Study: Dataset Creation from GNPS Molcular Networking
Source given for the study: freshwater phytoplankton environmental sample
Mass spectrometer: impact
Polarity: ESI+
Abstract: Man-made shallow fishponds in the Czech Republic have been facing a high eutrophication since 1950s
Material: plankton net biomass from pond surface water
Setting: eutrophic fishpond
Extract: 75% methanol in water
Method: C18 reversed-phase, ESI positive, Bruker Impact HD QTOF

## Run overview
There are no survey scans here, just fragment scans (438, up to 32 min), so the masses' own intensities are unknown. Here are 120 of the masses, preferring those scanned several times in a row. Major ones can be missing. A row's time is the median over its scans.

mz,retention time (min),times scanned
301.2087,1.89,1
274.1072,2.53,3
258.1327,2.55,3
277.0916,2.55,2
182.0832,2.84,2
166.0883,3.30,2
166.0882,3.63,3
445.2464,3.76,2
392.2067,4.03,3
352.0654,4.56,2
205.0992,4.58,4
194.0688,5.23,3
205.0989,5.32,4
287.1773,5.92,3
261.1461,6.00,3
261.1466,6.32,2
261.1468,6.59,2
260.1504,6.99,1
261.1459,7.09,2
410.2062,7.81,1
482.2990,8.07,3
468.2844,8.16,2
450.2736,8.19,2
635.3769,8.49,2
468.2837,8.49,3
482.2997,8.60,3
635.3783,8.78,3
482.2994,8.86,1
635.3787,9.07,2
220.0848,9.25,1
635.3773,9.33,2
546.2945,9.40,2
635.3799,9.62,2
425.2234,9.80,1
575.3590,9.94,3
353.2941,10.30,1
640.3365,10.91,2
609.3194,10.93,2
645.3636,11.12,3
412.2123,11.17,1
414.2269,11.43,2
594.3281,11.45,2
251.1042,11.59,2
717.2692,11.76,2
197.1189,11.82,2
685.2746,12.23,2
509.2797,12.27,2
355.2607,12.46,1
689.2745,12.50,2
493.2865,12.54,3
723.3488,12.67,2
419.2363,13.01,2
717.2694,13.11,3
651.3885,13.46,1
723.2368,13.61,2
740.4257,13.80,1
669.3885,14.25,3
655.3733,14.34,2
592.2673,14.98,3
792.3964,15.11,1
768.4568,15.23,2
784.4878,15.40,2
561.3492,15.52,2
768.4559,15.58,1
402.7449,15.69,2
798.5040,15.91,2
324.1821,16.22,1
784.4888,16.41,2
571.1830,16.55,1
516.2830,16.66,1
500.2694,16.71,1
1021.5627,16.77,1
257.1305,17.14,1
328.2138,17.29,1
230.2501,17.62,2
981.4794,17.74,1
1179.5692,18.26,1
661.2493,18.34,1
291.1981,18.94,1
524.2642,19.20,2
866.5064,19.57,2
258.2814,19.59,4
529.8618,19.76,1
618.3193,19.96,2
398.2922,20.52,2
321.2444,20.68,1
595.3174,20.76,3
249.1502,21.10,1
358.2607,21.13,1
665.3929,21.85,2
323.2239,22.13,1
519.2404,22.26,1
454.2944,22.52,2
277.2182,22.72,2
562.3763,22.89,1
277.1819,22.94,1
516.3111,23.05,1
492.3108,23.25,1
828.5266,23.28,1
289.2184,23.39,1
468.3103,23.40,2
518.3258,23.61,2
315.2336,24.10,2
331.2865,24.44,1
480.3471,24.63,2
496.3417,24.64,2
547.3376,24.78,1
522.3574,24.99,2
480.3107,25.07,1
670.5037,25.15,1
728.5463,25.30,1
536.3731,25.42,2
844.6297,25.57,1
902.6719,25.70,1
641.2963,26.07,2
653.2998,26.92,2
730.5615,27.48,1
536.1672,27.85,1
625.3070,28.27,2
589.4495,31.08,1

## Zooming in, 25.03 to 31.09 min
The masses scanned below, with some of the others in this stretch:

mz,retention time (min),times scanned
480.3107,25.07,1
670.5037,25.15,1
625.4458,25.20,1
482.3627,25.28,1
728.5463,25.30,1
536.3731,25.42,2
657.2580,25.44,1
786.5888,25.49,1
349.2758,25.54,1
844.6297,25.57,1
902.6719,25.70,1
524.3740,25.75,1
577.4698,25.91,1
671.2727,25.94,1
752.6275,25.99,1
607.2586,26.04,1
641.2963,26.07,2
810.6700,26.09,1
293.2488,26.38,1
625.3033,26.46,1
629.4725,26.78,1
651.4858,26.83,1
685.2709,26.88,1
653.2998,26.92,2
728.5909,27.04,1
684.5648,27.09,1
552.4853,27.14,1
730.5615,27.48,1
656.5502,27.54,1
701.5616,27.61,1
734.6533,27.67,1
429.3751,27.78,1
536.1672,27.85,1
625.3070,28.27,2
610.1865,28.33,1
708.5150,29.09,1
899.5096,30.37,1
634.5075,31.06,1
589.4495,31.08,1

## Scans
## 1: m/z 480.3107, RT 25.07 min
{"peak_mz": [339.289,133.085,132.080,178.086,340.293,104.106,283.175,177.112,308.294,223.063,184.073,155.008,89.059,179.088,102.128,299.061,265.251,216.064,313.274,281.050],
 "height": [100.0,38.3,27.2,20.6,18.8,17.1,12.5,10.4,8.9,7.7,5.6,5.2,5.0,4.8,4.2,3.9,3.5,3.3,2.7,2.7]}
The ion is C23H47NO7P+. Class: Glycerophospholipids.
Peak formulas, by exact mass: 89.059 C4H9O2+; 102.128 C6H16N+; 104.106 C5H14NO+; 132.080 C9H10N+; 133.085 C6H13O3+; 177.112 C8H17O4+; 178.086 C10H12NO2+; 184.073 C5H15NO4P+; 308.294 C20H38NO+ loss of C3H9O6P; 339.289 C21H39O3+ loss of C2H8NO4P

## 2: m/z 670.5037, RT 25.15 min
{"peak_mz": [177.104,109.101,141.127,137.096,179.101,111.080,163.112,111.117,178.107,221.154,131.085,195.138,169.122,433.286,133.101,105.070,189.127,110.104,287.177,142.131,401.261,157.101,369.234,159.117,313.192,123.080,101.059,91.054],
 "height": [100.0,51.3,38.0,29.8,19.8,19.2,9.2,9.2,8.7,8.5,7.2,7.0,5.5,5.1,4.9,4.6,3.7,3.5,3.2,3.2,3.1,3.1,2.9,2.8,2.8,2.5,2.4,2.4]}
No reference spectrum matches. Formula: undetermined. Small ions: 131.085 C10H11+, 111.117 C8H15+, 109.101 C8H13+.

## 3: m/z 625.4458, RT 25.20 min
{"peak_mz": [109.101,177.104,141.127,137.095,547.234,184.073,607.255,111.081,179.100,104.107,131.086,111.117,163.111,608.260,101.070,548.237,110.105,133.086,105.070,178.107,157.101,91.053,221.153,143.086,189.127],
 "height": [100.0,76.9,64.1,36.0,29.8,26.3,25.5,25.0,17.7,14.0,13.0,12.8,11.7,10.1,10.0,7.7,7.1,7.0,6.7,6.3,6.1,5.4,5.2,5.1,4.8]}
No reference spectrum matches. Formula: undetermined. Small ions: 157.101 C12H13+, 143.086 C11H11+, 131.086 C10H11+, 111.117 C8H15+, 109.101 C8H13+, 105.070 C8H9+, 104.107 C5H14NO+, 101.070 C4H9N2O+.

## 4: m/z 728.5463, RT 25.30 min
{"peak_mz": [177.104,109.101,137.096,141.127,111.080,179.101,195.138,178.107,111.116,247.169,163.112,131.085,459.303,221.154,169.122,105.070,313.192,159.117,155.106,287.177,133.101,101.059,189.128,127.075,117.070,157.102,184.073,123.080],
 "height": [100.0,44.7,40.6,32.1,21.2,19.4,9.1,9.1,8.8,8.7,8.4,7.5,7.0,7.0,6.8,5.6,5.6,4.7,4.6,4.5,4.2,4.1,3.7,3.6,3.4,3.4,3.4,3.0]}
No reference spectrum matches. Formula: undetermined. Small ions: 131.085 C10H11+, 111.116 C8H15+, 109.101 C8H13+, 105.070 C8H9+.

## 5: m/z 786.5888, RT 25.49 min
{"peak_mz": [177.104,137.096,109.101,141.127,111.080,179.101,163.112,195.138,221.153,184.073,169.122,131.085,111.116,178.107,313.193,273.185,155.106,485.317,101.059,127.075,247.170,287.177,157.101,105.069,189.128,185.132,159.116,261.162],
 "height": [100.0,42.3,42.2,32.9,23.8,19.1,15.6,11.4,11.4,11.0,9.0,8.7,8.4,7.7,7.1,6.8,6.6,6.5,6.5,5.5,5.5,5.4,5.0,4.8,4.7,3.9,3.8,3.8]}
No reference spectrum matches. Formula: undetermined. Small ions: 157.101 C12H13+, 131.085 C10H11+, 111.116 C8H15+, 109.101 C8H13+.

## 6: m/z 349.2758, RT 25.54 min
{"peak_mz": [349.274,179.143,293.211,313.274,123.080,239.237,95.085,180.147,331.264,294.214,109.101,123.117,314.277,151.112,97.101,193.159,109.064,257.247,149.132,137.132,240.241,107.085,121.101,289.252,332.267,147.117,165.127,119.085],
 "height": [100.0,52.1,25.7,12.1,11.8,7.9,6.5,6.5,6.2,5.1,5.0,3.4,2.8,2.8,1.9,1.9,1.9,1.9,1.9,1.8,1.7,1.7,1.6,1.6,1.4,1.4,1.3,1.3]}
The ion is C22H37O3+.
Peak formulas, by exact mass: 95.085 C7H11+; 109.101 C8H13+; 123.080 C8H11O+; 123.117 C9H15+; 151.112 C10H15O+ loss of C12H22O2; 179.143 C12H19O+ loss of C10H18O2; 239.237 C16H31O+ loss of C6H6O2; 293.211 C18H29O3+ loss of C4H8; 331.264 C22H35O2+ loss of H2O; 349.274 C22H37O3+ precursor

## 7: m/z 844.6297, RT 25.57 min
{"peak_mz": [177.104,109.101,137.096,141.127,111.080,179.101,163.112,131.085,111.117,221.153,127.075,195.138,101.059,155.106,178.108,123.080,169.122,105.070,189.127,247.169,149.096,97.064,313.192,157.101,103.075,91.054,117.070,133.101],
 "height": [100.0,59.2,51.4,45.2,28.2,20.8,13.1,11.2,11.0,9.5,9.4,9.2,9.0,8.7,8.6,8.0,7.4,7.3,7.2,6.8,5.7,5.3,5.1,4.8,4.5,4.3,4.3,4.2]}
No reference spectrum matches. Formula: undetermined. Small ions: 131.085 C10H11+, 111.117 C8H15+, 109.101 C8H13+, 105.070 C8H9+.

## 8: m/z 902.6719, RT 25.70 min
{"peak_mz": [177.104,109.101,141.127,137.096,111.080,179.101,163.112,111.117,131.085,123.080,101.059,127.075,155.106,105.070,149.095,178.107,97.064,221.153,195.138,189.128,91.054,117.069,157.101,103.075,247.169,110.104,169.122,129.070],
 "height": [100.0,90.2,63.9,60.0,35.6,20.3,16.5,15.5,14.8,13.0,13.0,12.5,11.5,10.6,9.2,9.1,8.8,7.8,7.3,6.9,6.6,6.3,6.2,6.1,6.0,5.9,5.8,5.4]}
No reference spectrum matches. Formula: undetermined. Small ions: 157.101 C12H13+, 131.085 C10H11+, 129.070 C10H9+, 117.069 C9H9+, 111.117 C8H15+, 109.101 C8H13+, 105.070 C8H9+, 91.054 C7H7+.

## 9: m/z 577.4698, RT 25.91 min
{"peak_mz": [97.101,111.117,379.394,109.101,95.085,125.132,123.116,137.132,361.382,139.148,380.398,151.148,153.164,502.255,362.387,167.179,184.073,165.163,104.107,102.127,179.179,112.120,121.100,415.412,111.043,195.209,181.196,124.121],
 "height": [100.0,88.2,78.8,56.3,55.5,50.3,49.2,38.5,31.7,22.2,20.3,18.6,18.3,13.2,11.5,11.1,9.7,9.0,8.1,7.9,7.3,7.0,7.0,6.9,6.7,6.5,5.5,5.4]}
C32H64O8, [M+H]+, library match (level 2). SMILES CC(O)CCCCCCCCCCCCCCCCCCCCCC(O)CCOC1OC(CO)C(O)C(O)C1O The spectrum does not place double bonds or branches. Belongs to Fatty Acyls.
Peak formulas, by exact mass: 95.085 C7H11+; 97.101 C7H13+; 109.101 C8H13+; 111.117 C8H15+; 123.116 C9H15+; 125.132 C9H17+; 137.132 C10H17+; 139.148 C10H19+; 151.148 C11H19+; 153.164 C11H21+; 165.163 C12H21+; 167.179 C12H23+; 179.179 C13H23+; 195.209 C14H27+; 379.394 C26H51O+ loss of C6H14O7

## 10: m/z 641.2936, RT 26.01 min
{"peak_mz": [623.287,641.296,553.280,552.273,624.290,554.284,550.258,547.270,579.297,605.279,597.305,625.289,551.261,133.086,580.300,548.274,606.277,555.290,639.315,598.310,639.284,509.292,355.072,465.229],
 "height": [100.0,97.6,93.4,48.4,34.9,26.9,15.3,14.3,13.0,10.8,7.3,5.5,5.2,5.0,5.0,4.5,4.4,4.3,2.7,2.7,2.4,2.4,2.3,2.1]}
Ion C36H41N4O7+, likely [M+H]+ of C36H40N4O7; structure open.
Peak formulas, by exact mass: 550.258 C35H36NO5+ loss of CH5N3O2; 553.280 C33H37N4O4+ loss of C3H4O3; 579.297 C35H39N4O4+ loss of CH2O3; 597.305 C35H41N4O5+ loss of CO2; 605.279 C36H37N4O5+ loss of 2 H2O; 623.287 C36H39N4O6+ loss of H2O; 641.296 C36H41N4O7+ precursor

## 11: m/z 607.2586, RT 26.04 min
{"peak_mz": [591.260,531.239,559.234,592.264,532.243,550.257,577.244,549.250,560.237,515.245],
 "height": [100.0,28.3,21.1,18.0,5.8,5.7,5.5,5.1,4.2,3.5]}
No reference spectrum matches. Tentative formulas, best first: C34H39O10+, score 0.12.

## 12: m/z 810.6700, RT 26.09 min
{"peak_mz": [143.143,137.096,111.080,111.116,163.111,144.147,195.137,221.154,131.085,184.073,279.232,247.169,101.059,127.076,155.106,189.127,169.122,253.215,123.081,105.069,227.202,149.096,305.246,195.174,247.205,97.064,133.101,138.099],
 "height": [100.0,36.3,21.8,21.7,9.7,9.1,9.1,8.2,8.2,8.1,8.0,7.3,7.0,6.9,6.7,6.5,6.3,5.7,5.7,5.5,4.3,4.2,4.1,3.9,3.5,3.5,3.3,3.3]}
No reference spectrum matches. Formula: undetermined. Small ions: 131.085 C10H11+, 127.076 C7H11O2+, 123.081 C8H11O+, 111.116 C8H15+, 105.069 C8H9+.

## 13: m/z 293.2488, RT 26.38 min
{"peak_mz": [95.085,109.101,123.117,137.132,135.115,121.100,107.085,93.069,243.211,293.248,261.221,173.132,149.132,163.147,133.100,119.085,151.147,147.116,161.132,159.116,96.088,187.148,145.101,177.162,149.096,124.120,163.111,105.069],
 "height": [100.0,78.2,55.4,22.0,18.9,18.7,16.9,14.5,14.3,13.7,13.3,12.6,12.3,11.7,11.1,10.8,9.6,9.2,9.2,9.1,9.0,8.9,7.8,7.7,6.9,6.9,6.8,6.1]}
Ion C19H33O2+, likely [M+H]+ of C19H32O2; structure open. Class: Fatty Acyls.
Peak formulas, by exact mass: 93.069 C7H9+; 95.085 C7H11+ loss of C12H22O2; 105.069 C8H9+ loss of C11H24O2; 107.085 C8H11+ loss of C11H22O2; 109.101 C8H13+ loss of C11H20O2; 119.085 C9H11+ loss of C10H22O2; 121.100 C9H13+ loss of C10H20O2; 123.117 C9H15+ loss of C10H18O2; 137.132 C10H17+ loss of C9H16O2; 145.101 C11H13+; 147.116 C11H15+ loss of C8H18O2; 149.096 C10H13O+ loss of C9H20O; 149.132 C11H17+ loss of C8H16O2; 151.147 C11H19+ loss of C8H14O2; 159.116 C12H15+; 161.132 C12H17+ loss of C7H16O2; 163.111 C11H15O+ loss of C8H18O; 163.147 C12H19+ loss of C7H14O2; 177.162 C13H21+ loss of C6H12O2; 243.211 C18H27+; 261.221 C18H29O+ loss of CH4O; 293.248 C19H33O2+ precursor

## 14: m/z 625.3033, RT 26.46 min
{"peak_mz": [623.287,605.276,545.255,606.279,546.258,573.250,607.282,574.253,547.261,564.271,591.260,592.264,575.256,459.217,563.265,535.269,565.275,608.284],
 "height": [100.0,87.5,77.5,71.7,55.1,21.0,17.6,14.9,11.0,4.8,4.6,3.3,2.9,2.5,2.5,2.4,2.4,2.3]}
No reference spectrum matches. Tentative formulas, best first: C35H45O10+, score 0.33.

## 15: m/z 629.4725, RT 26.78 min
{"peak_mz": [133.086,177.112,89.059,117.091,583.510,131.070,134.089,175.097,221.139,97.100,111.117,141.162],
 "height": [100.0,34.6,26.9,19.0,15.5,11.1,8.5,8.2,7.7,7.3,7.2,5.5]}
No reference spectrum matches. Formula: undetermined. Small ions: 141.162 C10H21+, 111.117 C8H15+, 89.059 C4H9O2+. Commonly read as 89.059 (polyethylene glycol unit), though other structures fit.

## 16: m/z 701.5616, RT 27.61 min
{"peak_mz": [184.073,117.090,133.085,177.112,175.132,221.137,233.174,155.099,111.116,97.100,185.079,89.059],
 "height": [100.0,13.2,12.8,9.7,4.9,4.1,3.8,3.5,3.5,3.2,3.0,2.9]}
Level 3: SM 34:2;O2 | C39H77N2O6P | [M+H]+.
Peak formulas, by exact mass: 117.090 C6H13O2+; 175.132 C9H19O3+; 184.073 C5H15NO4P+

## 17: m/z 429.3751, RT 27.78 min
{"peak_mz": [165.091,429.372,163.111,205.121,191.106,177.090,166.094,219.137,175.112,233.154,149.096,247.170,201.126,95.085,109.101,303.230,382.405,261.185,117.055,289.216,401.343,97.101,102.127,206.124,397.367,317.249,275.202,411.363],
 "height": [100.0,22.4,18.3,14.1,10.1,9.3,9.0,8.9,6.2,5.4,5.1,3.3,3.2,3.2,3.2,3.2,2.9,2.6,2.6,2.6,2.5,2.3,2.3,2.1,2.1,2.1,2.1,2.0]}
The ion is C29H49O2+. Class: Prenol lipids.
Peak formulas, by exact mass: 149.096 C10H13O+; 163.111 C11H15O+; 165.091 C10H13O2+; 175.112 C12H15O+; 177.090 C11H13O2+; 191.106 C12H15O2+; 205.121 C13H17O2+; 219.137 C14H19O2+; 233.154 C15H21O2+ loss of C14H28; 429.372 C29H49O2+ precursor

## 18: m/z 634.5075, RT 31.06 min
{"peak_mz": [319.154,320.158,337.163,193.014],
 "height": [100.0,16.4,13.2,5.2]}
Ion C38H68NO6+, likely [M+NH4]+ of C38H64O6; structure open. Class: Benzene and substituted derivatives.
Possible structures for C38H64O6 [M+NH4]+ (probability): CCCCCCCCCCOC(=O)c1ccc(C(=O)OCCCCCCCCC)cc1C(=O)OCCCCCCCCCC (in silico): 0.06; CC(C)CCCCCCCOC(=O)c1ccc(C(=O)OCCCCCCCC(C)C)c(C(=O)OCCCCCCC(C)C)c1 (in silico): 0.04; not listed: 0.90
Peak formulas, by exact mass: 193.014 C9H5O5+; 319.154 C18H23O5+; 337.163 C18H25O6+

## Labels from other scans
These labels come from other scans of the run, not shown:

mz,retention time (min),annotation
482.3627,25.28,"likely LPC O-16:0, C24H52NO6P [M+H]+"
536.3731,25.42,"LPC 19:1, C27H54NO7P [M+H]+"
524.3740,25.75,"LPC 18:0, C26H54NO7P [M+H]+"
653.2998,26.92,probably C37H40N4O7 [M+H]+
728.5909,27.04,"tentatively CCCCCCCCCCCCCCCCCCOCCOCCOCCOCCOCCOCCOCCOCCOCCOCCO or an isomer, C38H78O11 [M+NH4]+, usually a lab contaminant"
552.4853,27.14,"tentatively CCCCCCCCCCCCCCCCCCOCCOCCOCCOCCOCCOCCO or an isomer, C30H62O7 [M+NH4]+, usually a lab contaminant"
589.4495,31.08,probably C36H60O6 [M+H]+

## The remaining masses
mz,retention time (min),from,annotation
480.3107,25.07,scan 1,C23H47NO7P+
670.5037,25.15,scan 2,unlabelled
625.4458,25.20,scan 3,unlabelled
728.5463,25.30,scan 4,unlabelled
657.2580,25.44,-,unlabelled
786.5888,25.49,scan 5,unlabelled
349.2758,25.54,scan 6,C22H37O3+
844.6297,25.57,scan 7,unlabelled
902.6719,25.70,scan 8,unlabelled
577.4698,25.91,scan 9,"putatively CC(O)CCCCCCCCCCCCCCCCCCCCCC(O)CCOC1OC(CO)C(O)C(O)C1O or an isomer, C32H64O8 [M+H]+"
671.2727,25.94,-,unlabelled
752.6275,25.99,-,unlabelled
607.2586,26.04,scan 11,unlabelled
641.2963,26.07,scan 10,probably C36H40N4O7 [M+H]+
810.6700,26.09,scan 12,unlabelled
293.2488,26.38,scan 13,probably C19H32O2 [M+H]+
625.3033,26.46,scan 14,unlabelled
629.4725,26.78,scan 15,unlabelled
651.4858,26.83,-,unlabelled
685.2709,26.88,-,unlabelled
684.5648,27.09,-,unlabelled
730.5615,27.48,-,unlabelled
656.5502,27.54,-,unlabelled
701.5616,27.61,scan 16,"SM 34:2;O2, C39H77N2O6P [M+H]+"
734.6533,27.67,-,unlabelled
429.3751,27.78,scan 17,C29H49O2+
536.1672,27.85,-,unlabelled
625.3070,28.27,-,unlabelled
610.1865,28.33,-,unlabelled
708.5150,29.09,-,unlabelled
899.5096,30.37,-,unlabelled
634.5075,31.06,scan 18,probably C38H64O6 [M+NH4]+